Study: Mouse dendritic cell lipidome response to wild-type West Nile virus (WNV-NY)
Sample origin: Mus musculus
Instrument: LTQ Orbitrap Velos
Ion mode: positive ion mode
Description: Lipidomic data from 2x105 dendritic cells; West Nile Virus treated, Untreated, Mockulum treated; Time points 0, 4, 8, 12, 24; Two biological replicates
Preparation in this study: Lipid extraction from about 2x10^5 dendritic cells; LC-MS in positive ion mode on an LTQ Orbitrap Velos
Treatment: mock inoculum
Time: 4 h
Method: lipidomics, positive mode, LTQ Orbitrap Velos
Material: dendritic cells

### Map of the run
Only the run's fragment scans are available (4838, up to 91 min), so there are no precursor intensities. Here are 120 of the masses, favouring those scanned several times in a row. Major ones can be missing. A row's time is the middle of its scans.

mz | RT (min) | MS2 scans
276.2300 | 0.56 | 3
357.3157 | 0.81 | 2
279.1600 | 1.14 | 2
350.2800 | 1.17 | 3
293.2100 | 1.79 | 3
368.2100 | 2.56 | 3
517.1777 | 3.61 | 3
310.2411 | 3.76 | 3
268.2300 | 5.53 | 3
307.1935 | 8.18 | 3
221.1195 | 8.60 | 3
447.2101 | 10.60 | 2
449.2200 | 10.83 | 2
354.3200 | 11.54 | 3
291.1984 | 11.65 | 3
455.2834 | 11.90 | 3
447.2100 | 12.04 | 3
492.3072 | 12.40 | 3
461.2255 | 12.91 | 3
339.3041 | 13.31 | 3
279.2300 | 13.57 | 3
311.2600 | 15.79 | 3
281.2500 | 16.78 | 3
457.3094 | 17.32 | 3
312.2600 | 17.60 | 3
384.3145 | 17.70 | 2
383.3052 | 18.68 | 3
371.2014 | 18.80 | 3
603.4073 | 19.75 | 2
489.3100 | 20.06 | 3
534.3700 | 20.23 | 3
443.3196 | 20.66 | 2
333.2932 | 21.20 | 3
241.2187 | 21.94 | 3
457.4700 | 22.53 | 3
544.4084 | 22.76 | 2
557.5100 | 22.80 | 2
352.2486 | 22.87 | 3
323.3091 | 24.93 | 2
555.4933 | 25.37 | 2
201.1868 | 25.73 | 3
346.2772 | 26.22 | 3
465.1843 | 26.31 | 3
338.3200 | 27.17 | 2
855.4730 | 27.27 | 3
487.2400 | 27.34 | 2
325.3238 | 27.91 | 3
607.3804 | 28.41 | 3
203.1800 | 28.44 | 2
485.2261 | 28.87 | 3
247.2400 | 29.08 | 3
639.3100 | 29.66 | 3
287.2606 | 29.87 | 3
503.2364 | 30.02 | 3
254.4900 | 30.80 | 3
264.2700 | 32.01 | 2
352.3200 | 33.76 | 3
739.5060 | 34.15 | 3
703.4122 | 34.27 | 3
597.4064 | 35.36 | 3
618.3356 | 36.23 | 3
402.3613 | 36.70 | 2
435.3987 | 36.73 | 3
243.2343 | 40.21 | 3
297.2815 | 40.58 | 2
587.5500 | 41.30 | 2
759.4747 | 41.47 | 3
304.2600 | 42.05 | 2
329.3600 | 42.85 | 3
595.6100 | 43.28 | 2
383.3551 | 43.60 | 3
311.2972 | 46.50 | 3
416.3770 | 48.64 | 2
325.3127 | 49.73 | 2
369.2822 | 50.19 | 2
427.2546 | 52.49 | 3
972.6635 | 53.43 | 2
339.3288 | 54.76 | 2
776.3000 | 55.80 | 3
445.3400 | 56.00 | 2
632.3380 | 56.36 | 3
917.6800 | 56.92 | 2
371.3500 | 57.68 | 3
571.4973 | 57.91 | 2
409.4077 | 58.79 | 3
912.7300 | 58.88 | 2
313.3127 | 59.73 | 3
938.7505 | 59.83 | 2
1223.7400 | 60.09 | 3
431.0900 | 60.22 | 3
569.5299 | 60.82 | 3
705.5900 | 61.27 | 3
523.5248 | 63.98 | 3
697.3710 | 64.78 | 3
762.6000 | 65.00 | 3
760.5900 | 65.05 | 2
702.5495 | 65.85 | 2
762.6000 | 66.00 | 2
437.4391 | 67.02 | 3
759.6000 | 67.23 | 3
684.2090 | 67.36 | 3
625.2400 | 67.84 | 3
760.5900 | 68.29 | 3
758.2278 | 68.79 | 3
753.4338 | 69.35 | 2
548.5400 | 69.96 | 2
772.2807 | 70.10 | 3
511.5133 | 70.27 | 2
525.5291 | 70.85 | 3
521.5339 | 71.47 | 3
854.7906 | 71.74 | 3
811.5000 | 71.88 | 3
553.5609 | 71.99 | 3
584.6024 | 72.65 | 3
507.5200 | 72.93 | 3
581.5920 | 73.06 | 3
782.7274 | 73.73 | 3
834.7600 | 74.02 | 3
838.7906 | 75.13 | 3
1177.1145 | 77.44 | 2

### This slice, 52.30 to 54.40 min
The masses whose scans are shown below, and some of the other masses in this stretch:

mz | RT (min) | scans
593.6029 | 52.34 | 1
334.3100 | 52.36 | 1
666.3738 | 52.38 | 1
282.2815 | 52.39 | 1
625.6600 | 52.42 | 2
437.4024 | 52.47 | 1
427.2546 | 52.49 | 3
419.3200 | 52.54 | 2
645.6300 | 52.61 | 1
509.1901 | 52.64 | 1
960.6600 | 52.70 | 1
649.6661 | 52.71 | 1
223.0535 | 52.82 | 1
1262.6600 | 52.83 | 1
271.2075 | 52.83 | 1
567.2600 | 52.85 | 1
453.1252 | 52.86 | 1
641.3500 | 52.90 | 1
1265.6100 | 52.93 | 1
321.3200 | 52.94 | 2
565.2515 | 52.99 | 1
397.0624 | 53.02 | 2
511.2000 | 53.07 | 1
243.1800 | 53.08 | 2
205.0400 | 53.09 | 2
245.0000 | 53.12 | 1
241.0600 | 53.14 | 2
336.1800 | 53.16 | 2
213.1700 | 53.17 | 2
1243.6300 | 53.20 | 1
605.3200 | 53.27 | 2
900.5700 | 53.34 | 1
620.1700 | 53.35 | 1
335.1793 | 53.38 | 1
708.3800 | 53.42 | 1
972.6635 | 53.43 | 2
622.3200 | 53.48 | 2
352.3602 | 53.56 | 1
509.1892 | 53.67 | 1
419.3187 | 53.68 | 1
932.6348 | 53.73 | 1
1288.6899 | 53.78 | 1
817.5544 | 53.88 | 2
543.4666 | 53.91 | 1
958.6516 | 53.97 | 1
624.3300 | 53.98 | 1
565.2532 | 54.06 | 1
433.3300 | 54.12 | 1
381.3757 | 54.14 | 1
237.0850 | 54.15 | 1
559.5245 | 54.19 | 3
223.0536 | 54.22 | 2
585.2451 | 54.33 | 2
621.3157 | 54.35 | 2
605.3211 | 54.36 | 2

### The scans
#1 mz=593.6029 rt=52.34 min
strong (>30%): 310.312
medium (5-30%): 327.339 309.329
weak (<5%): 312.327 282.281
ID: [M+H]+ of C38H76N2O2; probably CCCCCCCCCCCCCCCCCC(=O)NCCNC(=O)CCCCCCCCCCCCCCCCC or a near isomer. (p = 0.75). Likely class: Fatty Acyls.
Assigned peaks: m/z 309.329 C20H41N2+; m/z 310.312 C20H40NO+; m/z 327.339 C20H43N2O+

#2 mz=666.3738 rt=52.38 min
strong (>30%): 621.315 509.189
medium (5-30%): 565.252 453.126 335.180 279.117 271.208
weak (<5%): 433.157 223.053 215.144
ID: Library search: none. Ranked ion formulas (unconfirmed): C29H57NNaO14+, score 0.09. Neutral losses: C2H7N to 621.315.

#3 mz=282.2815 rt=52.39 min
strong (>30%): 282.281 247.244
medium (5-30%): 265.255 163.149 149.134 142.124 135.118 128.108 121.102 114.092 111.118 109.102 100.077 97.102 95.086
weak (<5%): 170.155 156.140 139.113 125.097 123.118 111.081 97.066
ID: A weak lead: FA 18:1 amide, C18H35NO, [M+H]+. (p = 0.50).
Assigned peaks: m/z 95.086 C7H11+; m/z 97.066 C6H9O+; m/z 97.102 C7H13+; m/z 100.077 C5H10NO+; m/z 109.102 C8H13+; m/z 111.081 C7H11O+; m/z 111.118 C8H15+; m/z 114.092 C6H12NO+; m/z 121.102 C9H13+; m/z 123.118 C9H15+; m/z 125.097 C8H13O+; m/z 128.108 C7H14NO+; m/z 135.118 C10H15+; m/z 139.113 C9H15O+; m/z 142.124 C8H16NO+; m/z 149.134 C11H17+; m/z 156.140 C9H18NO+; m/z 170.155 C10H20NO+; m/z 247.244 C18H31+ (loss of H2O + NH3); m/z 265.255 C18H33O+ (loss of NH3); m/z 282.281 precursor

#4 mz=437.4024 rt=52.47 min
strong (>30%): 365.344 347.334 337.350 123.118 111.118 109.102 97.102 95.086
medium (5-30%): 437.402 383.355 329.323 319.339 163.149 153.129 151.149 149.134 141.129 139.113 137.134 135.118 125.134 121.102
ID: Best ion formula, uncertain: C28H53O3+. (p = 0.72).
Assigned peaks: m/z 95.086 C7H11+; m/z 97.102 C7H13+; m/z 109.102 C8H13+; m/z 111.118 C8H15+; m/z 121.102 C9H13+; m/z 123.118 C9H15+; m/z 125.134 C9H17+; m/z 135.118 C10H15+; m/z 137.134 C10H17+; m/z 139.113 C9H15O+; m/z 141.129 C9H17O+; m/z 149.134 C11H17+; m/z 151.149 C11H19+; m/z 153.129 C10H17O+; m/z 163.149 C12H19+; m/z 319.339 C23H43+; m/z 337.350 C23H45O+; m/z 347.334 C24H43O+ (loss of C4H10O2); m/z 365.344 C24H45O2+ (loss of C4H8O); m/z 383.355 C24H47O3+ (loss of C4H6); m/z 437.402 precursor

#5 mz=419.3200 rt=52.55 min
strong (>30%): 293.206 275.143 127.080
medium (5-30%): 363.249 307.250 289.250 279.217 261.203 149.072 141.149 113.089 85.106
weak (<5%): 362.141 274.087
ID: Best ion formula, uncertain: C26H43O4+. A better scan would help confirm this. Much of the strong signal is not assigned to this ion.

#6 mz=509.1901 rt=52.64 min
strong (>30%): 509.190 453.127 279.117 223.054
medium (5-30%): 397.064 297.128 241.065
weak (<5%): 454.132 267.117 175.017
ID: Likely metal adduct ion. (p = 0.66)

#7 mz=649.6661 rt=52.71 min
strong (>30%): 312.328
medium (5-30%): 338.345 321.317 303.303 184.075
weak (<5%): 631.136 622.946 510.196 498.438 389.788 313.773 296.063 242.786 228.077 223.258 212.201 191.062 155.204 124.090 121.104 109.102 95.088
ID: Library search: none. Ranked ion formulas (unconfirmed): C42H85N2O2+, score 0.36.

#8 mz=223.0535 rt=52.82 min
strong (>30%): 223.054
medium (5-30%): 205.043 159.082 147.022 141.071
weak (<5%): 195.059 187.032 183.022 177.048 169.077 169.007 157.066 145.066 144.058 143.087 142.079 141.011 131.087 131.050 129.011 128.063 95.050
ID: Best ion formula, uncertain: C12H12ClO2+. This ion alone may not settle the call. (p = 0.84).
Assigned peaks: m/z 95.050 C6H7O+; m/z 128.063 C10H8+•; m/z 129.011 C6H6ClO+ (loss of C6H6O); m/z 131.050 C9H7O+ (loss of C3H5ClO); m/z 131.087 C10H11+ (loss of C2HClO2); m/z 141.011 C7H6ClO+ (loss of C5H6O); m/z 141.071 C11H9+ (loss of CH3ClO2); m/z 142.079 C11H10+•; m/z 143.087 C11H11+ (loss of CHClO2); m/z 145.066 C10H9O+ (loss of C2H3ClO); m/z 147.022 C6H8ClO2+ (loss of C6H4); m/z 157.066 C11H9O+ (loss of CH3ClO); m/z 159.082 C11H11O+ (loss of CHClO); m/z 169.007 C8H6ClO2+ (loss of C4H6); m/z 177.048 C11H10Cl+ (loss of CH2O2); m/z 183.022 C9H8ClO2+ (loss of C3H4); m/z 187.032 C12H8Cl+ (loss of 2 H2O); m/z 195.059 C11H12ClO+ (loss of CO); m/z 205.043 C12H10ClO+ (loss of H2O); m/z 223.054 precursor

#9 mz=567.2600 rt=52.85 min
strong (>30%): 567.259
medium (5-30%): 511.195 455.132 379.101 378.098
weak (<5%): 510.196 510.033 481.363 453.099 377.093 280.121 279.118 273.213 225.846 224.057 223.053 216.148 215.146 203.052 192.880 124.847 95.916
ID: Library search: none. Ranked ion formulas (unconfirmed): C27H39N2O11+, score 0.21. Neutral losses: C4H8 to 511.195.

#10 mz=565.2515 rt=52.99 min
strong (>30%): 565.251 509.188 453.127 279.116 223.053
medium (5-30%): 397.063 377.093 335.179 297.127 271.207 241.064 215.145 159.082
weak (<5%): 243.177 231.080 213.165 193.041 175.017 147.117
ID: Best ion formula, uncertain: C29H43O7P2+. (p = 0.58).
Assigned peaks: m/z 159.082 C11H11O+; m/z 213.165 C16H21+; m/z 215.145 C15H19O+; m/z 223.053 C11H12O3P+; m/z 241.064 C11H14O4P+; m/z 271.207 C19H27O+; m/z 279.116 C15H20O3P+; m/z 297.127 C15H22O4P+; m/z 335.179 C19H28O3P+; m/z 377.093 C15H23O7P2+; m/z 397.063 C17H19O7P2+; m/z 453.127 C21H27O7P2+; m/z 509.188 C25H35O7P2+ (loss of C4H8); m/z 565.251 precursor

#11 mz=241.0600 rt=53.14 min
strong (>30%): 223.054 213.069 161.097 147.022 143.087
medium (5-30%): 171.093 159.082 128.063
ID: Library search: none. No confident formula.

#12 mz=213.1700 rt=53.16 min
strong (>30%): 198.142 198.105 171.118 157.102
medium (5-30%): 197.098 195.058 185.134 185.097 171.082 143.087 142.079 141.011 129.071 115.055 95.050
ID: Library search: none. No confident formula.

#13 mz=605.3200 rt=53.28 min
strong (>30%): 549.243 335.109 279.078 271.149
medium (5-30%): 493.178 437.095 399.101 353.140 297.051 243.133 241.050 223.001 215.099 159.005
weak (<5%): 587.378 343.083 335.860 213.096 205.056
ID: Composition C33H51O6P2+; not identified further. A better scan would help confirm this. Much of the strong signal is not assigned to this ion.

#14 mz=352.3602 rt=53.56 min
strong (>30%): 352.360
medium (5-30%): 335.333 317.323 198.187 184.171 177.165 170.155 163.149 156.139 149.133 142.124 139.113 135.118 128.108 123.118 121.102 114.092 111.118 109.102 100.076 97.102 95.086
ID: Likely formula C23H45NO ([M+H]+, ion C23H46NO+). (p = 0.97). Likely class: Fatty Acyls.
Assigned peaks: m/z 95.086 C7H11+; m/z 97.102 C7H13+; m/z 100.076 C5H10NO+; m/z 109.102 C8H13+; m/z 111.118 C8H15+; m/z 114.092 C6H12NO+; m/z 121.102 C9H13+; m/z 123.118 C9H15+; m/z 128.108 C7H14NO+; m/z 135.118 C10H15+; m/z 139.113 C9H15O+; m/z 142.124 C8H16NO+; m/z 149.133 C11H17+; m/z 156.139 C9H18NO+; m/z 163.149 C12H19+; m/z 170.155 C10H20NO+; m/z 177.165 C13H21+; m/z 184.171 C11H22NO+; m/z 198.187 C12H24NO+; m/z 317.323 C23H41+ (loss of H2O + NH3); m/z 335.333 C23H43O+ (loss of NH3); m/z 352.360 precursor

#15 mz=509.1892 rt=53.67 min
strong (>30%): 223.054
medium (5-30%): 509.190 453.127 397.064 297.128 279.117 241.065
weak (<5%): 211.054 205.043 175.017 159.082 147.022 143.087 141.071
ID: Likely metal adduct ion. (p = 0.66)

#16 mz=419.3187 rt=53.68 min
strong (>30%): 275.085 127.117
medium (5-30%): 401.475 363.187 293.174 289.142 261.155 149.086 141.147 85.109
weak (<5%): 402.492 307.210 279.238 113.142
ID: Composition C26H43O4+; not identified further. A better scan would help confirm this. Much of the strong signal is not assigned to this ion.

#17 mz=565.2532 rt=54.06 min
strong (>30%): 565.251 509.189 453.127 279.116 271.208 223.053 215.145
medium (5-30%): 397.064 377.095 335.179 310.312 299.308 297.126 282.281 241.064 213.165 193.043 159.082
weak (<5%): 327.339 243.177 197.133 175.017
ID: Best ion formula, uncertain: C29H43O7P2+. (p = 0.58).
Assigned peaks: m/z 159.082 C11H11O+; m/z 175.017 C6H8O4P+; m/z 213.165 C16H21+; m/z 215.145 C15H19O+; m/z 223.053 C11H12O3P+; m/z 241.064 C11H14O4P+; m/z 243.177 C17H23O+; m/z 271.208 C19H27O+; m/z 279.116 C15H20O3P+; m/z 335.179 C19H28O3P+; m/z 377.095 C15H23O7P2+; m/z 397.064 C17H19O7P2+; m/z 453.127 C21H27O7P2+; m/z 509.189 C25H35O7P2+ (loss of C4H8); m/z 565.251 precursor

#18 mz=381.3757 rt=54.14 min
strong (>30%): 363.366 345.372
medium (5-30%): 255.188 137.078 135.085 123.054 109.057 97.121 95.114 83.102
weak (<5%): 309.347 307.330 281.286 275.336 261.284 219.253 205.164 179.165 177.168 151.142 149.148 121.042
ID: A weak lead: FA 25:1, C25H48O2, [M+H]+.

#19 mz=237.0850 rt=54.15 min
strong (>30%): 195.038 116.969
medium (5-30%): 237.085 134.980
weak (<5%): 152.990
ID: Reads as calcium adduct ion (CaC8H21O3S+). (p = 0.93)

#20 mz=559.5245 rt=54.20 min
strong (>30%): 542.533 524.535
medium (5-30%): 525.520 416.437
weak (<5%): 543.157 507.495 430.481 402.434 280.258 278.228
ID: Best ion formula, uncertain: C36H67N2O2+. A better scan would help confirm this. Much of the strong signal is not assigned to this ion.

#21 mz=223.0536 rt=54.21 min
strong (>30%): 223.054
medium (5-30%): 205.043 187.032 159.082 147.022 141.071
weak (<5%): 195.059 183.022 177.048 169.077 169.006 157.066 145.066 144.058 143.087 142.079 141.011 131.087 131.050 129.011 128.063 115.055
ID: Best ion formula, uncertain: C12H12ClO2+. The call may need more than this one scan. (p = 0.53).
Assigned peaks: m/z 115.055 C9H7+; m/z 128.063 C10H8+•; m/z 129.011 C6H6ClO+ (loss of C6H6O); m/z 131.050 C9H7O+ (loss of C3H5ClO); m/z 131.087 C10H11+ (loss of C2HClO2); m/z 141.011 C7H6ClO+ (loss of C5H6O); m/z 141.071 C11H9+ (loss of CH3ClO2); m/z 142.079 C11H10+•; m/z 143.087 C11H11+ (loss of CHClO2); m/z 145.066 C10H9O+ (loss of C2H3ClO); m/z 147.022 C6H8ClO2+ (loss of C6H4); m/z 157.066 C11H9O+ (loss of CH3ClO); m/z 159.082 C11H11O+ (loss of CHClO); m/z 169.006 C8H6ClO2+ (loss of C4H6); m/z 177.048 C11H10Cl+ (loss of CH2O2); m/z 183.022 C9H8ClO2+ (loss of C3H4); m/z 187.032 C12H8Cl+ (loss of 2 H2O); m/z 195.059 C11H12ClO+ (loss of CO); m/z 205.043 C12H10ClO+ (loss of H2O); m/z 223.054 precursor

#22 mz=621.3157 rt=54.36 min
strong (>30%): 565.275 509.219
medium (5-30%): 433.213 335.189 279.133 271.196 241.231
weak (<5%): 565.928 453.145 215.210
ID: Composition C33H51O7P2+; not identified further. A better scan would help confirm this.

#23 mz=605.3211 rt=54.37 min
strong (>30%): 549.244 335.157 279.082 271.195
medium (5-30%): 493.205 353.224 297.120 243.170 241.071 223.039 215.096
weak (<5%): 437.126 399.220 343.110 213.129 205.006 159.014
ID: Likely Bis (2,4-di-tert-butylphenyl) pentaerythritol diphosphite, CC(C)(C)c1ccc(OP2OCC3(CO2)COP(Oc2ccc(C(C)(C)C)cc2C(C)(C)C)OC3)c(C(C)(C)C)c1 (C33H50O6P2, [M+H]+). (p = 0.73). Likely class: Benzene and substituted derivatives. A better scan would help confirm this.
Chance of each structure for C33H50O6P2 [M+H]+: 0.73 Bis (2,4-di-tert-butylphenyl) pentaerythritol diphosphite, CC(C)(C)c1ccc(OP2OCC3(CO2)COP(Oc2ccc(C(C)(C)C)cc2C(C)(C)C)OC3)c(C(C)(C)C)c1; 0.27 not listed
Assigned peaks: m/z 279.082 C21H11O+; m/z 335.157 C15H29O4P2+

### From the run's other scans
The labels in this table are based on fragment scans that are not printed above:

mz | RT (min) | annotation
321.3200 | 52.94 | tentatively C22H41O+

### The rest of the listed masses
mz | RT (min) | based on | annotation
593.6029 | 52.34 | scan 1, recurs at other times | likely CCCCCCCCCCCCCCCCCC(=O)NCCNC(=O)CCCCCCCCCCCCCCCCC or an isomer, C38H76N2O2 [M+H]+, usually a lab contaminant (perhaps background, or a peak's tail)
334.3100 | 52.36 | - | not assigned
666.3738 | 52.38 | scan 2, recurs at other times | not assigned (perhaps background, or a peak's tail)
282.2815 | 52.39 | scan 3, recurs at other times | tentatively FA 18:1 amide, C18H35NO [M+H]+, usually a lab contaminant (perhaps background, or a peak's tail)
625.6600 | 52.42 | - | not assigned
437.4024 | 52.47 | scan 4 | tentatively C28H53O3+
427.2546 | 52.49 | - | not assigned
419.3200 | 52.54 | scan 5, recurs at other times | tentatively C26H43O4+ (the spectrum may be mixed) (perhaps background, or a peak's tail)
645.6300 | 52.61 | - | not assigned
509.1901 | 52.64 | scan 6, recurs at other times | probably a metal adduct ion (perhaps background, or a peak's tail)
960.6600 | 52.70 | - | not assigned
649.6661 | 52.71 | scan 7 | not assigned
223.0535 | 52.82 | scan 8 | tentatively C12H12ClO2+
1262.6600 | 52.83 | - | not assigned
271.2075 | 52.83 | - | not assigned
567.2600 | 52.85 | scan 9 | not assigned
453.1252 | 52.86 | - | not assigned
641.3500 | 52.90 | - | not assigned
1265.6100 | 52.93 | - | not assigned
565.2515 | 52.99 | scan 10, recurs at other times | tentatively C29H43O7P2+ (perhaps background, or a peak's tail)
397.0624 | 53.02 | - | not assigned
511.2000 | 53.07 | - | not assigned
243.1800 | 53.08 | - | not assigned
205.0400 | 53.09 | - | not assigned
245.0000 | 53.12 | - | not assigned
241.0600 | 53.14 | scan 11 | not assigned
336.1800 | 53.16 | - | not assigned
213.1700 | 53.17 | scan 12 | not assigned
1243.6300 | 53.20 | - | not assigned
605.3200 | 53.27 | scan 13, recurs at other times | probably C33H51O6P2+ (the spectrum may be mixed) (perhaps background, or a peak's tail)
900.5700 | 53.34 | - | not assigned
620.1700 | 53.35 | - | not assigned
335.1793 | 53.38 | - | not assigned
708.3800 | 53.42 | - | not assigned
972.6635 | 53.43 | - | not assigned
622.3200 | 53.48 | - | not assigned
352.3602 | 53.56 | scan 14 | probably C23H45NO [M+H]+
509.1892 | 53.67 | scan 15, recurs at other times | probably a metal adduct ion (perhaps background, or a peak's tail)
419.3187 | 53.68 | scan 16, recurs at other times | probably C26H43O4+ (the spectrum may be mixed) (perhaps background, or a peak's tail)
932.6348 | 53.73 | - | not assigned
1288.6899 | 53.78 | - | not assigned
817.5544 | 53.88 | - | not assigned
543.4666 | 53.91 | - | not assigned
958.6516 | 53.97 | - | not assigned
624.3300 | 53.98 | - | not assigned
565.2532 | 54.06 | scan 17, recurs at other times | tentatively C29H43O7P2+ (perhaps background, or a peak's tail)
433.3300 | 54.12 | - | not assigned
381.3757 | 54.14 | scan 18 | tentatively FA 25:1, C25H48O2 [M+H]+
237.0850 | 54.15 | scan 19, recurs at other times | probably a calcium adduct ion (perhaps background, or a peak's tail)
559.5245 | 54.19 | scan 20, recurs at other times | tentatively C36H67N2O2+ (the spectrum may be mixed) (perhaps background, or a peak's tail)
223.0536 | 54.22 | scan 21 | tentatively C12H12ClO2+
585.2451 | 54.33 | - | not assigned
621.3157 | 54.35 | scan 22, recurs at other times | probably C33H51O7P2+ (perhaps background, or a peak's tail)
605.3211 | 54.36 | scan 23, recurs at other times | likely Bis (2,4-di-tert-butylphenyl) pentaerythritol diphosphite, C33H50O6P2 [M+H]+, usually a lab contaminant (perhaps background, or a peak's tail)